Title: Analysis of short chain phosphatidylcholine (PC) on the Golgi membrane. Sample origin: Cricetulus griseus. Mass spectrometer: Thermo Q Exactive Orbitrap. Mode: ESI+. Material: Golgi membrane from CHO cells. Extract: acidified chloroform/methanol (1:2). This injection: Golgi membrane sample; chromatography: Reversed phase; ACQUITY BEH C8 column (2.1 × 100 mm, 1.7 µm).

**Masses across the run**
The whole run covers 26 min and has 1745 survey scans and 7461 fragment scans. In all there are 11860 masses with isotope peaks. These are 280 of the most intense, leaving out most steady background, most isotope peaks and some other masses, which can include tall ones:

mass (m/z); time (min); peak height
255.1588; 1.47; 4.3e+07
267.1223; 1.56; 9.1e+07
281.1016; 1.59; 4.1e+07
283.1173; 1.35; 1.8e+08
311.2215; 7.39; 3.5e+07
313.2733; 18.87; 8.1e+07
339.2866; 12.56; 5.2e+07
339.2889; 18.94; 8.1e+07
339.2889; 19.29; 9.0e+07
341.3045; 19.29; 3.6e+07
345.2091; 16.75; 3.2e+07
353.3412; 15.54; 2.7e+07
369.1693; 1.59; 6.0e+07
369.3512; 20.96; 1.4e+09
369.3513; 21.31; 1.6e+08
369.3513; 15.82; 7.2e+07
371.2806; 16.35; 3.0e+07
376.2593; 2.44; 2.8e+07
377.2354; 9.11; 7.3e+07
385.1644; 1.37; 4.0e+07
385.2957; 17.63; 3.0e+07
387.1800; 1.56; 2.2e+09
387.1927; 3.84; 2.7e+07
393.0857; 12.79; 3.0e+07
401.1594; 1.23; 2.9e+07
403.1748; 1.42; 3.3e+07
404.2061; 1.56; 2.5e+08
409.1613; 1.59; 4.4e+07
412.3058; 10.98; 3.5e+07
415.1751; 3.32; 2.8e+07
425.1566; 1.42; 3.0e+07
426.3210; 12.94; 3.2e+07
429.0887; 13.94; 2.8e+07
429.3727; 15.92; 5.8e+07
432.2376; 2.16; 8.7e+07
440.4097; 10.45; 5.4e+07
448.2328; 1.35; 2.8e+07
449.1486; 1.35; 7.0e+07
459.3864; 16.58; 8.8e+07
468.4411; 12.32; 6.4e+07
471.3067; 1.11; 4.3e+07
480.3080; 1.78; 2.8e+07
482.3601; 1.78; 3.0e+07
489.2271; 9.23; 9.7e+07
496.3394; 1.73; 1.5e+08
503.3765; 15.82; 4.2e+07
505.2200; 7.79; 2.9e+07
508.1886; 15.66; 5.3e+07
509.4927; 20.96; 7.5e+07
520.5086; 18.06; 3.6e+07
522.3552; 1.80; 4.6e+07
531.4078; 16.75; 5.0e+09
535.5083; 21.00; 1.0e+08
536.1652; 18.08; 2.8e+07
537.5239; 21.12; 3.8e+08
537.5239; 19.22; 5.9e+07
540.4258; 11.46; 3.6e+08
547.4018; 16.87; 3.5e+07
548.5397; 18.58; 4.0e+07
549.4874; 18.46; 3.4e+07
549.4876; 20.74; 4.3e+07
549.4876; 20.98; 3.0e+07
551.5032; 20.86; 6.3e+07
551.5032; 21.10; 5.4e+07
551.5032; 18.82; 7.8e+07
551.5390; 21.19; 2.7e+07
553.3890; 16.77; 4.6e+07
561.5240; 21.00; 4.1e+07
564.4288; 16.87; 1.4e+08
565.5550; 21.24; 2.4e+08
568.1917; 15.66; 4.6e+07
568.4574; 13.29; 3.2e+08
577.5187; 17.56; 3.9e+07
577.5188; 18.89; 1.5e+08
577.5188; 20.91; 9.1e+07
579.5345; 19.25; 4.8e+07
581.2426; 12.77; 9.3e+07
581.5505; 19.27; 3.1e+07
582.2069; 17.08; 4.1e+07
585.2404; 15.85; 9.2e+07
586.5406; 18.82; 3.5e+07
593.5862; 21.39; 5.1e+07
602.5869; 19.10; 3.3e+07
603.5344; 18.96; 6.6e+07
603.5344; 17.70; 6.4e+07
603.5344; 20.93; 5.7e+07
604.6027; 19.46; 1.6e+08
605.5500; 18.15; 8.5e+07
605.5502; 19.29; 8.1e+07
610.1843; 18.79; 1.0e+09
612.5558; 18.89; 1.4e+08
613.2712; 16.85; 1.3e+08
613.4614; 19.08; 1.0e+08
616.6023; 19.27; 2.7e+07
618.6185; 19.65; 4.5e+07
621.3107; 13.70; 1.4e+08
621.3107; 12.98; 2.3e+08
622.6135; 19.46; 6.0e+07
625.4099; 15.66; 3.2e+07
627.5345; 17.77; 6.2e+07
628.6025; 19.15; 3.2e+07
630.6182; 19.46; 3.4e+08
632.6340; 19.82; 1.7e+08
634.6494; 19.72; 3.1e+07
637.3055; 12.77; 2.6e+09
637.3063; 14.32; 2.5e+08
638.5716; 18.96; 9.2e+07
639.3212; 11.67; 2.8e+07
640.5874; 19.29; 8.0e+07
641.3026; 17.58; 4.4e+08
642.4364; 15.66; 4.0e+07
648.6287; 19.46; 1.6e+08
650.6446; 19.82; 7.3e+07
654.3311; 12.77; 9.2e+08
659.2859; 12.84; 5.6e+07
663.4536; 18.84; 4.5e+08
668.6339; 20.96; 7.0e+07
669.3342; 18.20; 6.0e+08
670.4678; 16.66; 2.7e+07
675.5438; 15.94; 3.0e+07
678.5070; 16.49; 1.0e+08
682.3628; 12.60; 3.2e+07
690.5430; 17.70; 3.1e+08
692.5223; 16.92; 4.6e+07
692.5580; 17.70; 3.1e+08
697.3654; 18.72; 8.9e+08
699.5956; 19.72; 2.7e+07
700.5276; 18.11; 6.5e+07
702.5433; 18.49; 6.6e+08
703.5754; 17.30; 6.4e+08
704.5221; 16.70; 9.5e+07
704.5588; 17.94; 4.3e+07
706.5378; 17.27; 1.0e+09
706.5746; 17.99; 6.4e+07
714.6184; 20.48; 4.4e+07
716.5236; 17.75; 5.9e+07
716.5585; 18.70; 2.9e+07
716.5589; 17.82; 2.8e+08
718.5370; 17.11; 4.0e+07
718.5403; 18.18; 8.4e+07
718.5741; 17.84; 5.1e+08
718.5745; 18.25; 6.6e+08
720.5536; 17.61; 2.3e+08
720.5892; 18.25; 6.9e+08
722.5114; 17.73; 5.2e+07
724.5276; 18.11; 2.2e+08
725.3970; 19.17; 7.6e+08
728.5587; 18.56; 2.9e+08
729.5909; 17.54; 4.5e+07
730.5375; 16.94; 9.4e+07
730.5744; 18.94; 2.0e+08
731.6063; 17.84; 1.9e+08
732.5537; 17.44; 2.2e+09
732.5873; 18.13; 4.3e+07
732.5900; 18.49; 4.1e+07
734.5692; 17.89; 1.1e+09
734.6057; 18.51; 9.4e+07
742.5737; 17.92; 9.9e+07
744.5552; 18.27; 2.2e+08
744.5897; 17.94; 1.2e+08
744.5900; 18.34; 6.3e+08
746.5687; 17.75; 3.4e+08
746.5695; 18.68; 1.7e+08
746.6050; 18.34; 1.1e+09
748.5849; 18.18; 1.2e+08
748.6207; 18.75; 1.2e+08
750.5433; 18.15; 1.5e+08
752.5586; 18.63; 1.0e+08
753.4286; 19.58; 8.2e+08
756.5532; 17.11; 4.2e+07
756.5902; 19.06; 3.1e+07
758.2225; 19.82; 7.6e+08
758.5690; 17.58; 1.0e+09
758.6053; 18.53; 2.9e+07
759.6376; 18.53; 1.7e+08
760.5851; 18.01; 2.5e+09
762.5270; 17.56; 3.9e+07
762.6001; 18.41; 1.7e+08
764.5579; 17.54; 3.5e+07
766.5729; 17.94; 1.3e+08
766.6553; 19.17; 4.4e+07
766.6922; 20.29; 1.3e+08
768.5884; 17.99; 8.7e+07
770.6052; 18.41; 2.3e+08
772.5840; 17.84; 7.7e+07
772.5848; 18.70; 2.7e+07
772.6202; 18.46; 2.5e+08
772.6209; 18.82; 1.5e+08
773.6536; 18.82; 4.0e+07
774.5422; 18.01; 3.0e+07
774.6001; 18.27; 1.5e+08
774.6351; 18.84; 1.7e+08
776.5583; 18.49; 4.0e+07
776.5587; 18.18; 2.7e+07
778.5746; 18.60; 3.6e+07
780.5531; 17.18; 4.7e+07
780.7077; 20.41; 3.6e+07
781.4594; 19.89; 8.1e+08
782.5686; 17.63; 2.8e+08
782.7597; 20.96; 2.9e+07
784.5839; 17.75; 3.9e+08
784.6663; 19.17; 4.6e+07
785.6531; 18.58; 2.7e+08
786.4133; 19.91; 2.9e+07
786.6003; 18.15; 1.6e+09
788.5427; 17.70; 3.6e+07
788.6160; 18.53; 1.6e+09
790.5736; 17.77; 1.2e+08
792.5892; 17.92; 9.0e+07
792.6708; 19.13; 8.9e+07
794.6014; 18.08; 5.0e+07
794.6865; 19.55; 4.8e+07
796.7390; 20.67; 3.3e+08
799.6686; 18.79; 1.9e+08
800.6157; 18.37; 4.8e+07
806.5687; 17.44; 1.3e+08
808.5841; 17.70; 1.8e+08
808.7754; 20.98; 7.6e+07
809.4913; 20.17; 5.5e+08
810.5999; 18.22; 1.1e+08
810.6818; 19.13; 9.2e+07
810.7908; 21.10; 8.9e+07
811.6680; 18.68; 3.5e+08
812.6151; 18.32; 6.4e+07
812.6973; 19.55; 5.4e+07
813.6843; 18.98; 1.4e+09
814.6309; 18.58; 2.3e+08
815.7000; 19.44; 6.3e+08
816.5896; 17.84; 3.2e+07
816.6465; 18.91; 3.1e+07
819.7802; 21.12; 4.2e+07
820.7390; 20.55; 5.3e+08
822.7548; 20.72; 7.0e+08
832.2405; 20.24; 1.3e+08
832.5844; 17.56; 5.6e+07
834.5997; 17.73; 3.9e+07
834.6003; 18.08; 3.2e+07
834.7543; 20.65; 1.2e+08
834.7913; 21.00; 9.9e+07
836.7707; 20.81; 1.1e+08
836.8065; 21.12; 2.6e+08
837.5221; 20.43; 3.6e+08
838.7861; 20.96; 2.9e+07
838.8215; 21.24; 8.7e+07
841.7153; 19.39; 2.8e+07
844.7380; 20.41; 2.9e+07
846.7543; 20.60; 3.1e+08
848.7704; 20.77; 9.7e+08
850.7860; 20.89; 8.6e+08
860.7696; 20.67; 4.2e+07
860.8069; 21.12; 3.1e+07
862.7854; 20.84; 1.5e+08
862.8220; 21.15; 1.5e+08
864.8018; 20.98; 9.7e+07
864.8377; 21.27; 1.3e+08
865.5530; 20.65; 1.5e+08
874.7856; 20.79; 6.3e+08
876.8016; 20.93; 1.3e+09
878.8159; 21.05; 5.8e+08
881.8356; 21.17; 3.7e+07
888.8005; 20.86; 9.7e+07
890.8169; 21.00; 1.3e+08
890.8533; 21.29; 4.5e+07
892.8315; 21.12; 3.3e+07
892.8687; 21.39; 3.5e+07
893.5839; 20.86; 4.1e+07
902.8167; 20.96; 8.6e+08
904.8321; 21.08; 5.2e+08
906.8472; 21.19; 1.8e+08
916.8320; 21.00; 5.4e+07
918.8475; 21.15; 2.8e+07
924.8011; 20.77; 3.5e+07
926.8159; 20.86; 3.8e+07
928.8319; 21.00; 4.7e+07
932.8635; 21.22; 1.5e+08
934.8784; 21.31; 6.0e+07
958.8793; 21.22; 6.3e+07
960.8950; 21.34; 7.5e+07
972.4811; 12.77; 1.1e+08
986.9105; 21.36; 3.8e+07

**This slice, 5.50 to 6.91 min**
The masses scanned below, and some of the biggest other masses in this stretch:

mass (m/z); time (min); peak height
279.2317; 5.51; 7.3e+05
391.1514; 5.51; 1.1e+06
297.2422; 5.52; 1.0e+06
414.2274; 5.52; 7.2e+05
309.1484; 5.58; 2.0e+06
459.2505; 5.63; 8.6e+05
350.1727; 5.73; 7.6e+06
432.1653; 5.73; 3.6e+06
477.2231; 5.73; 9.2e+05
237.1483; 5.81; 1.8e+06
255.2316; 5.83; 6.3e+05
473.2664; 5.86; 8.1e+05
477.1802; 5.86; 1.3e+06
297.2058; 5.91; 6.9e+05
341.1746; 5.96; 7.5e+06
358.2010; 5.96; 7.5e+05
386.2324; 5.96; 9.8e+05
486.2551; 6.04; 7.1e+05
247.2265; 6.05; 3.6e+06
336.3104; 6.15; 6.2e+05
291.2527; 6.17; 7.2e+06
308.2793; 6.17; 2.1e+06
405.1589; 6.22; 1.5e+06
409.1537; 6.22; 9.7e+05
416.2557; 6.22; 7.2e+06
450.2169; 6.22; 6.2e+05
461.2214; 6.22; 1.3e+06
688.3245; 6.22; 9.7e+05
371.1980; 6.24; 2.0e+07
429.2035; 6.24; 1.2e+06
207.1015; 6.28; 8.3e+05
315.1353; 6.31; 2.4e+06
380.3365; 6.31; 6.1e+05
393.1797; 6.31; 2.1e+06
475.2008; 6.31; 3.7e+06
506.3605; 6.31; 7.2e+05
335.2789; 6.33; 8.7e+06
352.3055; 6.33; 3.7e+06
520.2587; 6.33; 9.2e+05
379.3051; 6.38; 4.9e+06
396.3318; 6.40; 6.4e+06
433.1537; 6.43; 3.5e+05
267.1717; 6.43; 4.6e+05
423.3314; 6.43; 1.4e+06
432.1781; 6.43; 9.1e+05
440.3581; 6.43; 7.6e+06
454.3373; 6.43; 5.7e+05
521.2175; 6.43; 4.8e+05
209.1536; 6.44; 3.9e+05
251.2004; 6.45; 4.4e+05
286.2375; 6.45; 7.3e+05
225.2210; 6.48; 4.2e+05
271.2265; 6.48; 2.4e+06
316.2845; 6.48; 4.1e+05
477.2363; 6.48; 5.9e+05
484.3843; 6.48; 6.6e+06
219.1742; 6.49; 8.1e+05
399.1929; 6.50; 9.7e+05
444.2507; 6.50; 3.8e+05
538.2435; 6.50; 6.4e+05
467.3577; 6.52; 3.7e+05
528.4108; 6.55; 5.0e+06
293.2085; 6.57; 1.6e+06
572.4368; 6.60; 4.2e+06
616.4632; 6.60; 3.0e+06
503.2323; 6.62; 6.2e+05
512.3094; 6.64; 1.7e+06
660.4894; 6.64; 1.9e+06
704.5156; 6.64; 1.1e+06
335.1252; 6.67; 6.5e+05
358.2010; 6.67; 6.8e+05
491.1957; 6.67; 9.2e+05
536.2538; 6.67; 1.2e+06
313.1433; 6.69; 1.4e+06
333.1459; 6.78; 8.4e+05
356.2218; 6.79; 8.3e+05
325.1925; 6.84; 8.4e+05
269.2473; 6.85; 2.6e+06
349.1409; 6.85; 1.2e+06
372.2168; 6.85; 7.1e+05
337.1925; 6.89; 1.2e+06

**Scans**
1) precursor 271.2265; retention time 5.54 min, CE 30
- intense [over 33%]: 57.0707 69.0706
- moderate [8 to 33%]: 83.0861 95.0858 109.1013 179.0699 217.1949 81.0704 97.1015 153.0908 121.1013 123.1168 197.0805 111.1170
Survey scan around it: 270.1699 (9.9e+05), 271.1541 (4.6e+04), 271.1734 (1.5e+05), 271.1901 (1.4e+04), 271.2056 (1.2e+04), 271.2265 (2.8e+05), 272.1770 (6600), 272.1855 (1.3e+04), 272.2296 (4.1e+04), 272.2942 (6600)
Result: The ion is C16H31O3+. Estimated probability 0.99.
Possible structures for C16H30O3 [M+H]+ (probability):
  9-Oxohexadecanoic acid, CCCCCCCC(=O)CCCCCCCC(=O)O, p=0.24
  10-keto palmitic acid, CCCCCCC(=O)CCCCCCCCC(=O)O, p=0.05
  none of these, p=0.71
Peak formulas, by exact mass:
  57.0707 = C4H9+
  69.0706 = C5H9+
  81.0704 = C6H9+
  83.0861 = C6H11+
  95.0858 = C7H11+
  97.1015 = C7H13+
  109.1013 = C8H13+
  111.1170 = C8H15+
  121.1013 = C9H13+
  217.1949 = C16H25+ (3 H2O lost)

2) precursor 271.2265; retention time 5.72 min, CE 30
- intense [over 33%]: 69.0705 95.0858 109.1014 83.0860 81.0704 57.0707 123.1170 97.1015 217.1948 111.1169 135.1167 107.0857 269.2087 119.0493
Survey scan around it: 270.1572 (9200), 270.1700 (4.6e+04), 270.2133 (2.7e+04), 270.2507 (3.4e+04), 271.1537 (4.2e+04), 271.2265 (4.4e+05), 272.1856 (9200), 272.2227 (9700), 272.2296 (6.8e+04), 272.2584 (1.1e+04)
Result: The ion is C16H31O3+. Estimated probability 0.99.
Possible structures for C16H30O3 [M+H]+ (probability):
  9-Oxohexadecanoic acid, CCCCCCCC(=O)CCCCCCCC(=O)O, p=0.24
  10-keto palmitic acid, CCCCCCC(=O)CCCCCCCCC(=O)O, p=0.05
  none of these, p=0.71
Peak formulas, by exact mass:
  57.0707 = C4H9+
  69.0705 = C5H9+
  81.0704 = C6H9+
  83.0860 = C6H11+
  95.0858 = C7H11+
  97.1015 = C7H13+
  107.0857 = C8H11+
  109.1014 = C8H13+
  111.1169 = C8H15+
  135.1167 = C10H15+
  217.1948 = C16H25+ (3 H2O lost)

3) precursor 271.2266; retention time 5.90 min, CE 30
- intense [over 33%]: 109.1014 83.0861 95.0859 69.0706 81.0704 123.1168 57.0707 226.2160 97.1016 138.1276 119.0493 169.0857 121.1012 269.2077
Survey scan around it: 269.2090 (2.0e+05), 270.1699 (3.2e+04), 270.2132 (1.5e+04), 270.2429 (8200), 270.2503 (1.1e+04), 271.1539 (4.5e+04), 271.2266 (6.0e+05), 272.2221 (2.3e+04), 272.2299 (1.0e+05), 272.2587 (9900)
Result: The ion is C16H31O3+. Estimated probability 0.92.
Peak formulas, by exact mass:
  57.0707 = C4H9+
  69.0706 = C5H9+
  81.0704 = C6H9+
  83.0861 = C6H11+
  95.0859 = C7H11+
  97.1016 = C7H13+
  109.1014 = C8H13+
  121.1012 = C9H13+

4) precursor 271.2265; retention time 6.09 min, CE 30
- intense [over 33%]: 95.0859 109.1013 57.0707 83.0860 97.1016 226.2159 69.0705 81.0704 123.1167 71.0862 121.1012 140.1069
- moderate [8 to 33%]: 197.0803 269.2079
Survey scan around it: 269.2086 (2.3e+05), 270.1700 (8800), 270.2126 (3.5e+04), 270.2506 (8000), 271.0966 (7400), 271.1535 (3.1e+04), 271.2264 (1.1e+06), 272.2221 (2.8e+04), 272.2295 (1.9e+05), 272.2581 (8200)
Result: The ion is C16H31O3+. Estimated probability 0.99.
Possible structures for C16H30O3 [M+H]+ (probability):
  9-Oxohexadecanoic acid, CCCCCCCC(=O)CCCCCCCC(=O)O, p=0.23
  10-keto palmitic acid, CCCCCCC(=O)CCCCCCCCC(=O)O, p=0.05
  none of these, p=0.72
Peak formulas, by exact mass:
  57.0707 = C4H9+
  69.0705 = C5H9+
  71.0862 = C5H11+
  81.0704 = C6H9+
  83.0860 = C6H11+
  95.0859 = C7H11+
  97.1016 = C7H13+
  109.1013 = C8H13+
  121.1012 = C9H13+

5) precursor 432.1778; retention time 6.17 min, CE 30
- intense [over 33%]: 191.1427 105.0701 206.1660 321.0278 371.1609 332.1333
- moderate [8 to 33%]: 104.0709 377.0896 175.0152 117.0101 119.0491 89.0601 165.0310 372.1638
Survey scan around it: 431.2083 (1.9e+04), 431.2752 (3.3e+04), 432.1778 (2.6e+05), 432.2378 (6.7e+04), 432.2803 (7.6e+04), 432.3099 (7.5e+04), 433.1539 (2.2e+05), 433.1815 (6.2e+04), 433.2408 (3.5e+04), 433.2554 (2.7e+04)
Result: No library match. No confident formula. By mass alone: 105.0701 C8H9+, 104.0709 C4H10NO2+, 89.0601 C4H9O2+. Possible markers: 89.0601 (polyethylene glycol unit).

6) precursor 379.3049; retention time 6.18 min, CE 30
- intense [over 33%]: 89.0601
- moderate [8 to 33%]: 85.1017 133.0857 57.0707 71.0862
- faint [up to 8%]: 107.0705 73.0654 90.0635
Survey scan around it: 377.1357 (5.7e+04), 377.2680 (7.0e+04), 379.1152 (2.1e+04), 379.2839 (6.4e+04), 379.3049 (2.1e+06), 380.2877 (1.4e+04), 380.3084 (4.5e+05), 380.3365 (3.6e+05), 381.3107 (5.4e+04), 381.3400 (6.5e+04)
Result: [M+H]+ of C20H42O6; a weak lead is 2-[2-[2-[2-(2-decoxyethoxy)ethoxy]ethoxy]ethoxy]ethanol, CCCCCCCCCCOCCOCCOCCOCCOCCO or something close to it. Estimated probability 0.62. Likely class: Organooxygen compounds.
Peak formulas, by exact mass:
  57.0707 = C4H9+
  71.0862 = C5H11+
  73.0654 = C4H9O+
  85.1017 = C6H13+
  89.0601 = C4H9O2+
  107.0705 = C4H11O3+
  133.0857 = C6H13O3+

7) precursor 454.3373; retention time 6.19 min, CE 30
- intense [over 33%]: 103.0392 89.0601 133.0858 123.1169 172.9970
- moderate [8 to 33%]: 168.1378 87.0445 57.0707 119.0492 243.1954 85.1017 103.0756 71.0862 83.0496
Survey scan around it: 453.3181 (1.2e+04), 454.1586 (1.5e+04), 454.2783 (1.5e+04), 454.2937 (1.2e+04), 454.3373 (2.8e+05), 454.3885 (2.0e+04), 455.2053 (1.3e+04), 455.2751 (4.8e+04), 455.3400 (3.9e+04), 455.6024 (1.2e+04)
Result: Tentative composition C22H48NO8+. The call may need more than this one scan. Estimated probability 0.76.
Peak formulas, by exact mass:
  57.0707 = C4H9+
  71.0862 = C5H11+
  83.0496 = C5H7O+
  85.1017 = C6H13+
  87.0445 = C4H7O2+
  89.0601 = C4H9O2+
  103.0392 = C4H7O3+
  103.0756 = C5H11O2+
  119.0492 = C8H7O+
  133.0858 = C6H13O3+
  168.1378 = C10H18NO+
  243.1954 = C14H27O3+

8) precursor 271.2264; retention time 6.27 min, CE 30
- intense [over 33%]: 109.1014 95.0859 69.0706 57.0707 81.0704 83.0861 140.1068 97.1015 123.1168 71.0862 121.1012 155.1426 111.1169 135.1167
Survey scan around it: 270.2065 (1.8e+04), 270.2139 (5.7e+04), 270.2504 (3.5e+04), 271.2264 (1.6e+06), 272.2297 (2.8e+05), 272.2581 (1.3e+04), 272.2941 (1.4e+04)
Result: The ion is C16H31O3+. Estimated probability 1.00.
Peak formulas, by exact mass:
  57.0707 = C4H9+
  69.0706 = C5H9+
  71.0862 = C5H11+
  81.0704 = C6H9+
  83.0861 = C6H11+
  95.0859 = C7H11+
  97.1015 = C7H13+
  109.1014 = C8H13+
  111.1169 = C8H15+
  121.1012 = C9H13+
  135.1167 = C10H15+
  155.1426 = C10H19O+

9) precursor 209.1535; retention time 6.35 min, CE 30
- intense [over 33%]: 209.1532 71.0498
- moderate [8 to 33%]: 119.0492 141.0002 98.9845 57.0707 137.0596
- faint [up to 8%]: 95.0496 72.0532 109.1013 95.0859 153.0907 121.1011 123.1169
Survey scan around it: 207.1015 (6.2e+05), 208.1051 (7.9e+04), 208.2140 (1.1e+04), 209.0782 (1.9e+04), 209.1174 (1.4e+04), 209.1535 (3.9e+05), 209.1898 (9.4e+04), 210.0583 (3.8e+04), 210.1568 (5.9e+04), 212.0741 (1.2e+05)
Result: The ion is C13H21O2+. Estimated probability 0.99.
Peak formulas, by exact mass:
  57.0707 = C4H9+
  71.0498 = C4H7O+
  95.0496 = C6H7O+
  95.0859 = C7H11+
  109.1013 = C8H13+
  121.1011 = C9H13+ (C4H8O2 lost)
  137.0596 = C8H9O2+ (C5H12 lost)
  153.0907 = C9H13O2+ (C4H8 lost)
  209.1532 = precursor

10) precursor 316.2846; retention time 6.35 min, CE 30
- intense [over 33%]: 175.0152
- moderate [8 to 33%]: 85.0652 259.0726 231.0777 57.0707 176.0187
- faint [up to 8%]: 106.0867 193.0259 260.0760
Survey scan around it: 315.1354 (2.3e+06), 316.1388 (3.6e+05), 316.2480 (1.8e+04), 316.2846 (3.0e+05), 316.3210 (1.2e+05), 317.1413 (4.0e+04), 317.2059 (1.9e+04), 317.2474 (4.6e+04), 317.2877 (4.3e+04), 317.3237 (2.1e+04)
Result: Tentative composition C18H38NO3+. Some main peaks are unassigned, so the spectrum may be mixed. The spectrum may be mixed.

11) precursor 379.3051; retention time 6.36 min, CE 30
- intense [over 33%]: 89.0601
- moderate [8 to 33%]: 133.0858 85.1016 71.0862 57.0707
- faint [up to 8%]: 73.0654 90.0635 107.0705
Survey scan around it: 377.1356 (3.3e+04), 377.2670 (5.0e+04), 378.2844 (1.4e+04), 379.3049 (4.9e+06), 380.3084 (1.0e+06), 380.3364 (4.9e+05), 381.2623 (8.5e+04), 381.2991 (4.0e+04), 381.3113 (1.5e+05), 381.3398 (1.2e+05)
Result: [M+H]+ of C20H42O6; a weak lead is 2-[2-[2-[2-(2-decoxyethoxy)ethoxy]ethoxy]ethoxy]ethanol, CCCCCCCCCCOCCOCCOCCOCCOCCO or something close to it. Estimated probability 0.63. Likely class: Organooxygen compounds.
Peak formulas, by exact mass:
  57.0707 = C4H9+
  71.0862 = C5H11+
  73.0654 = C4H9O+
  85.1016 = C6H13+
  89.0601 = C4H9O2+
  107.0705 = C4H11O3+
  133.0858 = C6H13O3+

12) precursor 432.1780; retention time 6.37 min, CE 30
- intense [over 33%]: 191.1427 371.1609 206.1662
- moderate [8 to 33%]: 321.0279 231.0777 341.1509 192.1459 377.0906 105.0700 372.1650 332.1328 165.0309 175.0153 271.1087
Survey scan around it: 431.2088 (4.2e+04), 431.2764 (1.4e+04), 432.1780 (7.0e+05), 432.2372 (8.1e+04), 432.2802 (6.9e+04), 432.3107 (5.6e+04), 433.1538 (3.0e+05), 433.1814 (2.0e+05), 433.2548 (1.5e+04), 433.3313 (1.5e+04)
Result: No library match. No confident formula. By mass alone: 105.0700 C8H9+.

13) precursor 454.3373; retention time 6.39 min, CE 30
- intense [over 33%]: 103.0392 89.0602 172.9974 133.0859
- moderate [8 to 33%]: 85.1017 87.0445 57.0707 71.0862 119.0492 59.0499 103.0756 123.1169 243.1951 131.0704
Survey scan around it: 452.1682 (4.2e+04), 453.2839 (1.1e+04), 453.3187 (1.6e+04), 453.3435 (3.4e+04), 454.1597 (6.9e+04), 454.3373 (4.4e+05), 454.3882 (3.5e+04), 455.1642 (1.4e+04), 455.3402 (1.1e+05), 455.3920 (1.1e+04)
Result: Ion C22H48NO8+, likely [M+NH4]+ of C22H44O8; structure open. Estimated probability 0.95. Likely class: Carboxylic acids and derivatives.
Possible structures for C22H44O8 [M+NH4]+ (probability):
  CCCCCCCCCCOCCOCCOCCOCCOCCOCC(=O)O, p=0.24
  none of these, p=0.76
Peak formulas, by exact mass:
  57.0707 = C4H9+
  59.0499 = C3H7O+
  71.0862 = C5H11+
  85.1017 = C6H13+
  87.0445 = C4H7O2+
  89.0602 = C4H9O2+
  103.0392 = C4H7O3+
  103.0756 = C5H11O2+
  119.0492 = C8H7O+
  131.0704 = C6H11O3+
  133.0859 = C6H13O3+
  243.1951 = C14H27O3+

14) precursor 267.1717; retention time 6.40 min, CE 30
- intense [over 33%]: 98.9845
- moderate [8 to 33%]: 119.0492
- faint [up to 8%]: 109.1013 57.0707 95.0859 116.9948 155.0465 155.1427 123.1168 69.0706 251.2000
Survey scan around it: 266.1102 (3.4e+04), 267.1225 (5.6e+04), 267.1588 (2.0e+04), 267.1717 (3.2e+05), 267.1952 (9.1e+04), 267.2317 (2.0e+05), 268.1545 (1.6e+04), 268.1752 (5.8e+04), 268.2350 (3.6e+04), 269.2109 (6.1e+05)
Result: Ion C12H28O4P+, likely [M+H]+ of C12H27O4P; structure open. Estimated probability 0.87. The spectrum may be mixed.
Peak formulas, by exact mass:
  57.0707 = C4H9+
  69.0706 = C5H9+
  95.0859 = C7H11+
  98.9845 = H4O4P+
  109.1013 = C8H13+
  155.0465 = C4H12O4P+
  155.1427 = C10H19O+

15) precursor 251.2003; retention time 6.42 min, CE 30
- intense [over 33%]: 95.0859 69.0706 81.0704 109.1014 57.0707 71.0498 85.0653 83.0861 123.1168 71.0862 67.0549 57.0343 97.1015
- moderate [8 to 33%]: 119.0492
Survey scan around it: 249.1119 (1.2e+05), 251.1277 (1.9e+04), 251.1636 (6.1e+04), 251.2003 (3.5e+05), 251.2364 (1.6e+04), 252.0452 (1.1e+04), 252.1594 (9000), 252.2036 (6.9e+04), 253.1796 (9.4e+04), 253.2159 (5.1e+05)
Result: The ion is C16H27O2+. Estimated probability 1.00.
Peak formulas, by exact mass:
  57.0343 = C3H5O+
  57.0707 = C4H9+
  67.0549 = C5H7+
  69.0706 = C5H9+
  71.0498 = C4H7O+
  71.0862 = C5H11+
  81.0704 = C6H9+
  83.0861 = C6H11+
  85.0653 = C5H9O+
  95.0859 = C7H11+
  97.1015 = C7H13+
  109.1014 = C8H13+
  119.0492 = C8H7O+

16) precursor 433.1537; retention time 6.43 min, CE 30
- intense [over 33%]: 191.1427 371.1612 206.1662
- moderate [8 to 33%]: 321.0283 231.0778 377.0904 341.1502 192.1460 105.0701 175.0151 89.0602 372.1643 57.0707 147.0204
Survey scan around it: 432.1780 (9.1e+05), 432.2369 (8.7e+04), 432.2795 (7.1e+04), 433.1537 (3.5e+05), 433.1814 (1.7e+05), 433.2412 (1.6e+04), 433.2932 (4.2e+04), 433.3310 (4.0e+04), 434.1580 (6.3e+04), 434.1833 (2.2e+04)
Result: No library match. No confident formula. By mass alone: 105.0701 C8H9+, 89.0602 C4H9O2+.

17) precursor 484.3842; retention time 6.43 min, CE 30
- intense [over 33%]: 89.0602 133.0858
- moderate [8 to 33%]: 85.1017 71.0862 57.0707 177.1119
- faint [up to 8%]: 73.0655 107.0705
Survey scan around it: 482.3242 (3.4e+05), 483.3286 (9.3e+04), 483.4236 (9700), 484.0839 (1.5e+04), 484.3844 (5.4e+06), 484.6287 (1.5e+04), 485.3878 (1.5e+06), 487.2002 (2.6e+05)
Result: [M+NH4]+ of C24H50O8; a weak lead is CCCCCCCCCCOCCOCCOCCOCCOCCOCCOCCO or something close to it. Estimated probability 0.67. Likely class: Organooxygen compounds.
Peak formulas, by exact mass:
  57.0707 = C4H9+
  71.0862 = C5H11+
  73.0655 = C4H9O+
  85.1017 = C6H13+
  89.0602 = C4H9O2+
  107.0705 = C4H11O3+
  133.0858 = C6H13O3+
  177.1119 = C8H17O4+

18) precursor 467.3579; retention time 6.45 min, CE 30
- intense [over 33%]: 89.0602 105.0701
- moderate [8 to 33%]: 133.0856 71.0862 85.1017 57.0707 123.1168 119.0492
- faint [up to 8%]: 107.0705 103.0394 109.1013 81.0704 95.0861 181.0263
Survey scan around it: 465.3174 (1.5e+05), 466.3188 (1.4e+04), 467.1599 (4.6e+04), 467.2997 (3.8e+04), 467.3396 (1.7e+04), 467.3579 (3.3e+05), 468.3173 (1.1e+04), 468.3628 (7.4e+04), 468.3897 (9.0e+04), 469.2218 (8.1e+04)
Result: Comes out with scan 17, and together they fit one molecule, C24H50O8, as [M+NH4]+ there and [M+H]+ here. So this ion is probably C24H51O8+.
Peak formulas, by exact mass:
  57.0707 = C4H9+
  71.0862 = C5H11+
  81.0704 = C6H9+
  85.1017 = C6H13+
  89.0602 = C4H9O2+
  95.0861 = C7H11+
  103.0394 = C4H7O3+
  105.0701 = C8H9+
  107.0705 = C4H11O3+
  109.1013 = C8H13+
  119.0492 = C8H7O+
  133.0856 = C6H13O3+

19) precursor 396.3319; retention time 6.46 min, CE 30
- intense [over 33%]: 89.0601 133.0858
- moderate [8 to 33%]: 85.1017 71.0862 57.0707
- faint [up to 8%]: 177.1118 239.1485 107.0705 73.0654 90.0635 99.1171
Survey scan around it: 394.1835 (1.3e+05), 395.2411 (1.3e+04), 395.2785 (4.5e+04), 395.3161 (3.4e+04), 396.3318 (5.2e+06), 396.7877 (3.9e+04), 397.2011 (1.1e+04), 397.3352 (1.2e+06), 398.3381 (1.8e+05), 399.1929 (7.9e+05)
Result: This mass peaks at the same time as that of scan 6, and the two masses fit one molecule, C20H42O6, as [M+H]+ there and [M+NH4]+ here. [M+NH4]+ of C20H42O6; a weak lead is 2-[2-[2-[2-(2-decoxyethoxy)ethoxy]ethoxy]ethoxy]ethanol, CCCCCCCCCCOCCOCCOCCOCCOCCO or something close to it. Estimated probability 0.53. Likely class: Organooxygen compounds.
Peak formulas, by exact mass:
  57.0707 = C4H9+
  71.0862 = C5H11+
  73.0654 = C4H9O+
  85.1017 = C6H13+
  89.0601 = C4H9O2+
  99.1171 = C7H15+
  107.0705 = C4H11O3+
  133.0858 = C6H13O3+
  177.1118 = C8H17O4+
  239.1485 = C10H23O6+

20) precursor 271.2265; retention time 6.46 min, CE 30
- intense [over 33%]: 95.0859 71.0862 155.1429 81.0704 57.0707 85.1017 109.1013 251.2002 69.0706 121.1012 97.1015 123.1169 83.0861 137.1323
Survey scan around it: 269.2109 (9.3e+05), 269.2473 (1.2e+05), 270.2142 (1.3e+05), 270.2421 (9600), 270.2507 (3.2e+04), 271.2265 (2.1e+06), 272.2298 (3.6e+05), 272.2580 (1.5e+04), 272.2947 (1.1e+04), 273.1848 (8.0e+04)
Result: The ion is C16H31O3+. Estimated probability 1.00.
Peak formulas, by exact mass:
  57.0707 = C4H9+
  69.0706 = C5H9+
  71.0862 = C5H11+
  81.0704 = C6H9+
  83.0861 = C6H11+
  85.1017 = C6H13+
  95.0859 = C7H11+
  97.1015 = C7H13+
  109.1013 = C8H13+
  121.1012 = C9H13+
  137.1323 = C10H17+
  155.1429 = C10H19O+

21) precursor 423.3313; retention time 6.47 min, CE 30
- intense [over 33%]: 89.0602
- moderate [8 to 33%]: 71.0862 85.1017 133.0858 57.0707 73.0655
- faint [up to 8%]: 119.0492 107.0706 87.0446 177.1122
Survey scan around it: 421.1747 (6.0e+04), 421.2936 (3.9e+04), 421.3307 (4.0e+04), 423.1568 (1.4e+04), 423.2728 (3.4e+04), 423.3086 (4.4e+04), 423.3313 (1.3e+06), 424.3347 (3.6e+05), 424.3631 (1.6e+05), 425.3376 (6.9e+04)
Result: [M+H]+ of C22H46O7; a weak lead is CCCCCCCCCCOCCOCCOCCOCCOCCOCCO or something close to it. Estimated probability 0.60.
Peak formulas, by exact mass:
  57.0707 = C4H9+
  71.0862 = C5H11+
  73.0655 = C4H9O+
  85.1017 = C6H13+
  87.0446 = C4H7O2+
  89.0602 = C4H9O2+
  107.0706 = C4H11O3+
  119.0492 = C8H7O+
  133.0858 = C6H13O3+
  177.1122 = C8H17O4+

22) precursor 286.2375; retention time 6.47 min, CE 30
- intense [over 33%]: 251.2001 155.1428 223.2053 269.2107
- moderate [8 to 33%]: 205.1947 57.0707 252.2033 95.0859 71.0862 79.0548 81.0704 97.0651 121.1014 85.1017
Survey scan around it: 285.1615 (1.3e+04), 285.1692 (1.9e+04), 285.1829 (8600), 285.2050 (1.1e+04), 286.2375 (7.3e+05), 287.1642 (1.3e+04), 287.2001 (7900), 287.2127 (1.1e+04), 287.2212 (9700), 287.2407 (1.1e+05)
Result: The ion is C16H32NO3+. Estimated probability 0.99.
Peak formulas, by exact mass:
  57.0707 = C4H9+
  71.0862 = C5H11+
  79.0548 = C6H7+
  81.0704 = C6H9+
  85.1017 = C6H13+
  95.0859 = C7H11+
  97.0651 = C6H9O+
  121.1014 = C9H13+
  155.1428 = C10H19O+
  205.1947 = C15H25+
  223.2053 = C15H27O+ (CH5NO2 lost)
  251.2001 = C16H27O2+ (H2O + NH3 lost)
  269.2107 = C16H29O3+ (NH3 lost)

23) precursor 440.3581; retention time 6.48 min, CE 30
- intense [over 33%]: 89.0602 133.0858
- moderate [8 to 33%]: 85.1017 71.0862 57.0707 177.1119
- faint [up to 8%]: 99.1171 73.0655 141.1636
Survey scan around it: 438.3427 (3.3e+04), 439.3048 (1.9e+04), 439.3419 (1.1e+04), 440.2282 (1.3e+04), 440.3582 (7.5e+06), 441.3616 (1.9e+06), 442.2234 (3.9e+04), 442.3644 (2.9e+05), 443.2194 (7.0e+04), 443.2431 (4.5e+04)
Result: Appears at about the same time as scan 21, and the two masses fit one molecule, C22H46O7, as [M+H]+ there and [M+NH4]+ here. [M+NH4]+ of C22H46O7; a weak lead is CCCCCCCCCCOCCOCCOCCOCCOCCOCCO or something close to it. Estimated probability 0.64.
Peak formulas, by exact mass:
  57.0707 = C4H9+
  71.0862 = C5H11+
  73.0655 = C4H9O+
  85.1017 = C6H13+
  89.0602 = C4H9O2+
  99.1171 = C7H15+
  133.0858 = C6H13O3+
  141.1636 = C10H21+
  177.1119 = C8H17O4+

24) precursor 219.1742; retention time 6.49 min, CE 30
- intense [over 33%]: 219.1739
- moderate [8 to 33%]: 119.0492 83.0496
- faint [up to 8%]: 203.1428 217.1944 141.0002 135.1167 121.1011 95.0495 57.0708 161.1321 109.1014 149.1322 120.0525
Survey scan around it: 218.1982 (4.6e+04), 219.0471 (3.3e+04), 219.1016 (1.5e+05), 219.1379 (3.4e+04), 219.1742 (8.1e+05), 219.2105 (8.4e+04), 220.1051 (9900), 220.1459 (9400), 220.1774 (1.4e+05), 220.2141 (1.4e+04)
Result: The ion is C15H23O+. Estimated probability 1.00.
Peak formulas, by exact mass:
  57.0708 = C4H9+
  83.0496 = C5H7O+
  95.0495 = C6H7O+
  109.1014 = C8H13+
  119.0492 = C8H7O+
  121.1011 = C9H13+ (C6H10O lost)
  135.1167 = C10H15+ (C5H8O lost)
  149.1322 = C11H17+ (C4H6O lost)
  161.1321 = C12H17+ (C3H6O lost)
  203.1428 = C14H19O+ (CH4 lost)
  219.1739 = precursor

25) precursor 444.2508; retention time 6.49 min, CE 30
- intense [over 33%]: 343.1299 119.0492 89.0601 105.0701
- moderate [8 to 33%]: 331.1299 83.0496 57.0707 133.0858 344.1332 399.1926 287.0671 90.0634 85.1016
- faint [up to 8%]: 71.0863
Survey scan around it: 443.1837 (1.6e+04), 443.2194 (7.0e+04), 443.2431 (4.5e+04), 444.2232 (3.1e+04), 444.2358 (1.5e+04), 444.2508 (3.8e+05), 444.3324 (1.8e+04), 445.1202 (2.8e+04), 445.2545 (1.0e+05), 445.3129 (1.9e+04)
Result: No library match. No confident formula. By mass alone: 105.0701 C8H9+, 89.0601 C4H9O2+, 85.1016 C6H13+, 83.0496 C5H7O+, 71.0863 C5H11+. Possible markers: 89.0601 (polyethylene glycol unit).

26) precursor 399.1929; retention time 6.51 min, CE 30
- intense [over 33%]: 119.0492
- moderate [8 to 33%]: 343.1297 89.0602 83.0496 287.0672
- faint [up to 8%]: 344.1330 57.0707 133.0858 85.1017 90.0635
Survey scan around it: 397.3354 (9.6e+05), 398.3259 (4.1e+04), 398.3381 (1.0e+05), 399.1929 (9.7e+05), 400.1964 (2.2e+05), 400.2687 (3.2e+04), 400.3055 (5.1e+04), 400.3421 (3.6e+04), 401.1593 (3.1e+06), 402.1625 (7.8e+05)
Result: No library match. No confident formula. By mass alone: 133.0858 C6H13O3+, 89.0602 C4H9O2+, 83.0496 C5H7O+.

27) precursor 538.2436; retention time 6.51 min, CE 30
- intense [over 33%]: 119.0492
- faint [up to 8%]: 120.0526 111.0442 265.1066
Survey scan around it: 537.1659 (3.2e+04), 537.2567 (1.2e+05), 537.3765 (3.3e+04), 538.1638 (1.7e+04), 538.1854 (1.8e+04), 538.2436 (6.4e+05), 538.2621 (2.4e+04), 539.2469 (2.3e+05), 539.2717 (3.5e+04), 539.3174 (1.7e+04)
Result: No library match. Ranked ion formulas (unconfirmed): C30H36NO8+, score 0.84. Assuming C30H36NO8+: fragments: 265.1066 C14H17O5+, 119.0492 C8H7O+, 111.0442 C6H7O2+.

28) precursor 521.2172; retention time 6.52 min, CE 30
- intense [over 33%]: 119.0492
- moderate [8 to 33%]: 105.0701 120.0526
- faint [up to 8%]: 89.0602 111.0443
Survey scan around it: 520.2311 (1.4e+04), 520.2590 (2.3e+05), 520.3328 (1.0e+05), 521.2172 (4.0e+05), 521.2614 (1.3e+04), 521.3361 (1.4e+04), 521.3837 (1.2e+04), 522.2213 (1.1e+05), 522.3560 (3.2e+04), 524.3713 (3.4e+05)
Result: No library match. Ranked ion formulas (unconfirmed): C18H37N2O15+, score 0.29. By mass alone: 105.0701 C8H9+, 89.0602 C4H9O2+.

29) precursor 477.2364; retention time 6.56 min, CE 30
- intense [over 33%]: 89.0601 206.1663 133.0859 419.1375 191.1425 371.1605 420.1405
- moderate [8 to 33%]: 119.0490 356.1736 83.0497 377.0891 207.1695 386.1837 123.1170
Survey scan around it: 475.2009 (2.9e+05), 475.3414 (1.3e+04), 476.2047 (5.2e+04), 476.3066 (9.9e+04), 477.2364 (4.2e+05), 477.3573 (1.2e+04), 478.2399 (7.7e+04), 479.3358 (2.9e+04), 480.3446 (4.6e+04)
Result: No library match. No confident formula. By mass alone: 133.0859 C6H13O3+, 89.0601 C4H9O2+, 83.0497 C5H7O+. Possible markers: 133.0859 (polyethylene glycol unit), 89.0601 (polyethylene glycol unit).

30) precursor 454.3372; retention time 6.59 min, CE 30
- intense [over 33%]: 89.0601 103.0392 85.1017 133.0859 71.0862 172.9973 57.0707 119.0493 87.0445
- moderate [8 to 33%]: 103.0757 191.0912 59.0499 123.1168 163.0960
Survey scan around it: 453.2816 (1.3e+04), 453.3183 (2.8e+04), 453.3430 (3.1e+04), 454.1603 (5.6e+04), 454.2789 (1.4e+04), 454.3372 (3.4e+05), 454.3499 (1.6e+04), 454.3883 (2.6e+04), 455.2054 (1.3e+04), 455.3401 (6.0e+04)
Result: Ion C22H48NO8+, likely [M+NH4]+ of C22H44O8; structure open. Estimated probability 0.94.
Possible structures for C22H44O8 [M+NH4]+ (probability):
  CCCCCCCCCCOCCOCCOCCOCCOCCOCC(=O)O, p=0.24
  none of these, p=0.76
Peak formulas, by exact mass:
  57.0707 = C4H9+
  59.0499 = C3H7O+
  71.0862 = C5H11+
  85.1017 = C6H13+
  87.0445 = C4H7O2+
  89.0601 = C4H9O2+
  103.0392 = C4H7O3+
  103.0757 = C5H11O2+
  119.0493 = C8H7O+
  133.0859 = C6H13O3+
  163.0960 = C7H15O4+
  191.0912 = C8H15O5+

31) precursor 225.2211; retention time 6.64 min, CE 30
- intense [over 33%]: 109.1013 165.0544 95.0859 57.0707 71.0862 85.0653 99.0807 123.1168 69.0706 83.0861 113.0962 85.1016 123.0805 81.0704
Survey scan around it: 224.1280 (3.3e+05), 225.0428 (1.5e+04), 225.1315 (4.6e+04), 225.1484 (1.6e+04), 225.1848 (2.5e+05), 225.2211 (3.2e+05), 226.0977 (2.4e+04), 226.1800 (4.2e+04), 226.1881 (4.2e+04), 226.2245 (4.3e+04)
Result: Ion C15H29O+, likely [M+H]+ of C15H28O; structure open. Estimated probability 0.92.
Peak formulas, by exact mass:
  57.0707 = C4H9+
  69.0706 = C5H9+
  71.0862 = C5H11+
  81.0704 = C6H9+
  83.0861 = C6H11+
  85.0653 = C5H9O+
  85.1016 = C6H13+
  95.0859 = C7H11+
  99.0807 = C6H11O+
  109.1013 = C8H13+
  113.0962 = C7H13O+

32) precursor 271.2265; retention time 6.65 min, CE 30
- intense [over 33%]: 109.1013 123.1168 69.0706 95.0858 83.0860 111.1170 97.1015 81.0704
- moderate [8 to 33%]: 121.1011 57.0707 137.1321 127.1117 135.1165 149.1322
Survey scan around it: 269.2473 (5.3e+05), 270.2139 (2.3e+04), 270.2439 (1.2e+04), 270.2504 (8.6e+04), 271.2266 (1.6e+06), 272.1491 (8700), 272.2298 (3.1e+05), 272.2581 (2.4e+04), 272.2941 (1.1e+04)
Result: The ion is C16H31O3+. Estimated probability 1.00.
Peak formulas, by exact mass:
  57.0707 = C4H9+
  69.0706 = C5H9+
  81.0704 = C6H9+
  83.0860 = C6H11+
  95.0858 = C7H11+
  97.1015 = C7H13+
  109.1013 = C8H13+
  111.1170 = C8H15+
  121.1011 = C9H13+
  127.1117 = C8H15O+
  135.1165 = C10H15+
  137.1321 = C10H17+
  149.1322 = C11H17+

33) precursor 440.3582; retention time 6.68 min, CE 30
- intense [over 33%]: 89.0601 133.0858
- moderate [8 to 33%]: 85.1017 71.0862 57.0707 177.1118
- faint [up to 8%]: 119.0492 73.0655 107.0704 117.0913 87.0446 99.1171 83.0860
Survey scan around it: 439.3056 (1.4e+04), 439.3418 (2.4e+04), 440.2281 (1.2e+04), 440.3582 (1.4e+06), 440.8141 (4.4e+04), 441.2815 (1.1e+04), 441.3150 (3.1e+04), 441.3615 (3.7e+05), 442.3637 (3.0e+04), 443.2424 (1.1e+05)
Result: This mass peaks at the same time as that of scan 21, and together they fit one molecule, C22H46O7, as [M+H]+ there and [M+NH4]+ here. [M+NH4]+ of C22H46O7; a weak lead is CCCCCCCCCCOCCOCCOCCOCCOCCOCCO or something close to it. Estimated probability 0.63. Likely class: Organooxygen compounds.
Peak formulas, by exact mass:
  57.0707 = C4H9+
  71.0862 = C5H11+
  73.0655 = C4H9O+
  83.0860 = C6H11+
  85.1017 = C6H13+
  87.0446 = C4H7O2+
  89.0601 = C4H9O2+
  99.1171 = C7H15+
  107.0704 = C4H11O3+
  117.0913 = C6H13O2+
  119.0492 = C8H7O+
  133.0858 = C6H13O3+
  177.1118 = C8H17O4+

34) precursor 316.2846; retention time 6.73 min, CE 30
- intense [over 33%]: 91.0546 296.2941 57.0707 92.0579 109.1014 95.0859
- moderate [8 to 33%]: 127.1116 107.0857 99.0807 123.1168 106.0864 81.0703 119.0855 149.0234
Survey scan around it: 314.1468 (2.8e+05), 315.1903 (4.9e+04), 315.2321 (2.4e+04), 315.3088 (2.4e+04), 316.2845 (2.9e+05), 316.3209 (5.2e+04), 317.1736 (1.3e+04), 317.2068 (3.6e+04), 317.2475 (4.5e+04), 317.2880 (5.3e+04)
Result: Tentative composition C18H38NO3+. Estimated probability 0.86.
Peak formulas, by exact mass:
  57.0707 = C4H9+
  81.0703 = C6H9+
  91.0546 = C7H7+
  95.0859 = C7H11+
  99.0807 = C6H11O+
  106.0864 = C4H12NO2+
  107.0857 = C8H11+
  109.1014 = C8H13+
  119.0855 = C9H11+
  127.1116 = C8H15O+

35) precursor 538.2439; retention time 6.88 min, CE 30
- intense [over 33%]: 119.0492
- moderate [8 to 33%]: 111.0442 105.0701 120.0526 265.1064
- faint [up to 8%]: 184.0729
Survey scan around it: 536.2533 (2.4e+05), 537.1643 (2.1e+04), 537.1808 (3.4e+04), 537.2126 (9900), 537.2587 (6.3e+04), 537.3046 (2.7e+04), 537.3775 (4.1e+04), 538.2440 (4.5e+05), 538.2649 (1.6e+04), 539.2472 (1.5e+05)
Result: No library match. No confident formula. By mass alone: 111.0442 C6H7O2+, 105.0701 C8H9+.

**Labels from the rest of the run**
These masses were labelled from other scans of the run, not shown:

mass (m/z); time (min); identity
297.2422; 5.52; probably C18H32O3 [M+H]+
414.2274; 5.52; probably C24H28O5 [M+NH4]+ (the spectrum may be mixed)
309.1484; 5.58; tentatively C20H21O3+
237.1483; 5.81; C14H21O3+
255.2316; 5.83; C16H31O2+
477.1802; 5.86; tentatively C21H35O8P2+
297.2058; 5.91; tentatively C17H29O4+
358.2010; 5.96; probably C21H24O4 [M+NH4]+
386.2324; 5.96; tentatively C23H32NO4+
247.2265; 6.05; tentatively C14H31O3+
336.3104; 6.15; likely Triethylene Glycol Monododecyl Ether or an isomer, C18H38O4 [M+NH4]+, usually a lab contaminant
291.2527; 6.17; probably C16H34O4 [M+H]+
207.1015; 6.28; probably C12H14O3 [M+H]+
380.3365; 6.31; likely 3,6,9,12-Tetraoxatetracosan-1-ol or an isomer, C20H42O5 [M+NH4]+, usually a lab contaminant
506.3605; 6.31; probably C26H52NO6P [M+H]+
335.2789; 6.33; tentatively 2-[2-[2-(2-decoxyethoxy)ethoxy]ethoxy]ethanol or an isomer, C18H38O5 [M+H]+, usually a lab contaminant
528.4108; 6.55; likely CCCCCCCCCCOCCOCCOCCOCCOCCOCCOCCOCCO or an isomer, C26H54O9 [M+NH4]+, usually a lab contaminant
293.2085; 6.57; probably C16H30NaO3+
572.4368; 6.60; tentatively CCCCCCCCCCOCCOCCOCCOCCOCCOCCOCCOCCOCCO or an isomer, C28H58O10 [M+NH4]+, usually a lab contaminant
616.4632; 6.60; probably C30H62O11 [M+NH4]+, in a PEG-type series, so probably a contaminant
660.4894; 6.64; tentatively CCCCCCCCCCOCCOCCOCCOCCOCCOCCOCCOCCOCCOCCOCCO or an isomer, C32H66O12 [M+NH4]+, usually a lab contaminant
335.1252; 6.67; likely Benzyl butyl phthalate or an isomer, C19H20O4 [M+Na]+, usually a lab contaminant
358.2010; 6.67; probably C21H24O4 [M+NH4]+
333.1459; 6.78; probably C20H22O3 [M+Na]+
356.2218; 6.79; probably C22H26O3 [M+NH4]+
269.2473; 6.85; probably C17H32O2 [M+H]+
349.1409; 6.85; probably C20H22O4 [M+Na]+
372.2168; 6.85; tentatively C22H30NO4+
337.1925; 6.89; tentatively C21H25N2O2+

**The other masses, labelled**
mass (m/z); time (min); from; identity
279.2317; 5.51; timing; probably [M+H-H2O]+ of the molecule that gives 297.2422 (C18H32O3)
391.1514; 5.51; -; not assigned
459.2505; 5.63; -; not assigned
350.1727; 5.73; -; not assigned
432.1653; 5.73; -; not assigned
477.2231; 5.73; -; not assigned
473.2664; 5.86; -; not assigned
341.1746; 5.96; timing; probably [M+H]+ of the molecule that gives 358.2010 (C21H24O4)
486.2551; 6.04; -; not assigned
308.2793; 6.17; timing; probably [M+NH4]+ of the molecule that gives 291.2527 (C16H34O4)
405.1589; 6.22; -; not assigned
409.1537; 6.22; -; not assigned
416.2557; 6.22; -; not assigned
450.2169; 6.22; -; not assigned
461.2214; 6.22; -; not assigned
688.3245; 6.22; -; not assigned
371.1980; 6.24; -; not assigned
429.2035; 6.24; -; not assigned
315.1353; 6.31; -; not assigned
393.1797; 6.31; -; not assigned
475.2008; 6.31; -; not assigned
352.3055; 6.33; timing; probably [M+NH4]+ of the molecule that gives 335.2789 (C18H38O5), usually a lab contaminant
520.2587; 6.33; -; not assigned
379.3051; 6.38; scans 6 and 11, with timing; probably [M+H]+ of the molecule that gives 396.3318 (C20H42O6), usually a lab contaminant
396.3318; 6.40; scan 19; tentatively 2-[2-[2-[2-(2-decoxyethoxy)ethoxy]ethoxy]ethoxy]ethanol or an isomer, C20H42O6 [M+NH4]+, usually a lab contaminant
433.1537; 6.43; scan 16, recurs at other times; not assigned (perhaps background, or a peak's tail)
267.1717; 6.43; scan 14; probably C12H27O4P [M+H]+ (the spectrum may be mixed)
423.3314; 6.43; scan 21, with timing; probably [M+H]+ of the molecule that gives 440.3581 (tentatively CCCCCCCCCCOCCOCCOCCOCCOCCOCCO or an isomer), usually a lab contaminant
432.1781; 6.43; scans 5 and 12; not assigned
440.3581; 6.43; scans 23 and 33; tentatively CCCCCCCCCCOCCOCCOCCOCCOCCOCCO or an isomer, C22H46O7 [M+NH4]+, usually a lab contaminant
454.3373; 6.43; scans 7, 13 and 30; probably C22H44O8 [M+NH4]+
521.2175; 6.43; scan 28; not assigned
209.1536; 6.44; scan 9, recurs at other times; C13H21O2+ (perhaps background, or a peak's tail)
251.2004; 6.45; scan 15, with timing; C16H27O2+, probably an in-source fragment of the molecule that gives 286.2375 (C16H32NO3+)
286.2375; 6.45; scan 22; C16H32NO3+
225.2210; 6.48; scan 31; probably C15H28O [M+H]+
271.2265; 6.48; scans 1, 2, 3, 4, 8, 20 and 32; C16H31O3+
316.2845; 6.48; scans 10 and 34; tentatively C18H38NO3+ (the spectrum may be mixed)
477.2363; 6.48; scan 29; not assigned
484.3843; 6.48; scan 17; tentatively CCCCCCCCCCOCCOCCOCCOCCOCCOCCOCCO or an isomer, C24H50O8 [M+NH4]+, usually a lab contaminant
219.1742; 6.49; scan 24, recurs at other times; C15H23O+ (perhaps background, or a peak's tail)
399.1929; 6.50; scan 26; not assigned
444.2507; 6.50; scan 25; not assigned
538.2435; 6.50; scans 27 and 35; not assigned
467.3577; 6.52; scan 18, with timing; probably [M+H]+ of the molecule that gives 484.3843 (tentatively CCCCCCCCCCOCCOCCOCCOCCOCCOCCOCCO or an isomer), usually a lab contaminant
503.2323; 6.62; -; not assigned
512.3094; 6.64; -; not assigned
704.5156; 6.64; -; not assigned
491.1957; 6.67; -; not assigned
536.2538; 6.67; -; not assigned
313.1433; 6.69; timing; probably [M+H]+ of the molecule that gives 335.1252 (likely Benzyl butyl phthalate or an isomer), usually a lab contaminant
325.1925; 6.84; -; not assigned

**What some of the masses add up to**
- At 5.52 min, 2 masses probably come from one molecule, C18H32O3: 297.2422 [M+H]+ and 279.2317 [M+H-H2O]+.
- At 5.96 min, 2 masses probably come from one molecule, C21H24O4: 358.2010 [M+NH4]+ and 341.1746 [M+H]+.
- At 6.17 min, 2 masses probably come from one molecule, C16H34O4: 291.2527 [M+H]+ and 308.2793 [M+NH4]+.
- At 6.33 min, 2 masses probably come from one molecule, tentatively 2-[2-[2-(2-decoxyethoxy)ethoxy]ethoxy]ethanol or an isomer (C18H38O5), usually a lab contaminant: 335.2789 [M+H]+ and 352.3055 [M+NH4]+.
- At 6.40 min, 2 masses probably come from one molecule, tentatively 2-[2-[2-[2-(2-decoxyethoxy)ethoxy]ethoxy]ethoxy]ethanol or an isomer (C20H42O6), usually a lab contaminant: 396.3318 [M+NH4]+ and 379.3051 [M+H]+.
- At 6.43 min, 2 masses probably come from one molecule, tentatively CCCCCCCCCCOCCOCCOCCOCCOCCOCCO or an isomer (C22H46O7), usually a lab contaminant: 440.3581 [M+NH4]+ and 423.3314 [M+H]+.
- At 6.48 min, 2 masses probably come from one molecule, tentatively CCCCCCCCCCOCCOCCOCCOCCOCCOCCOCCO or an isomer (C24H50O8), usually a lab contaminant: 484.3843 [M+NH4]+ and 467.3577 [M+H]+.
- At 6.67 min, 2 masses probably come from one molecule, likely Benzyl butyl phthalate or an isomer (C19H20O4), usually a lab contaminant: 335.1252 [M+Na]+ and 313.1433 [M+H]+.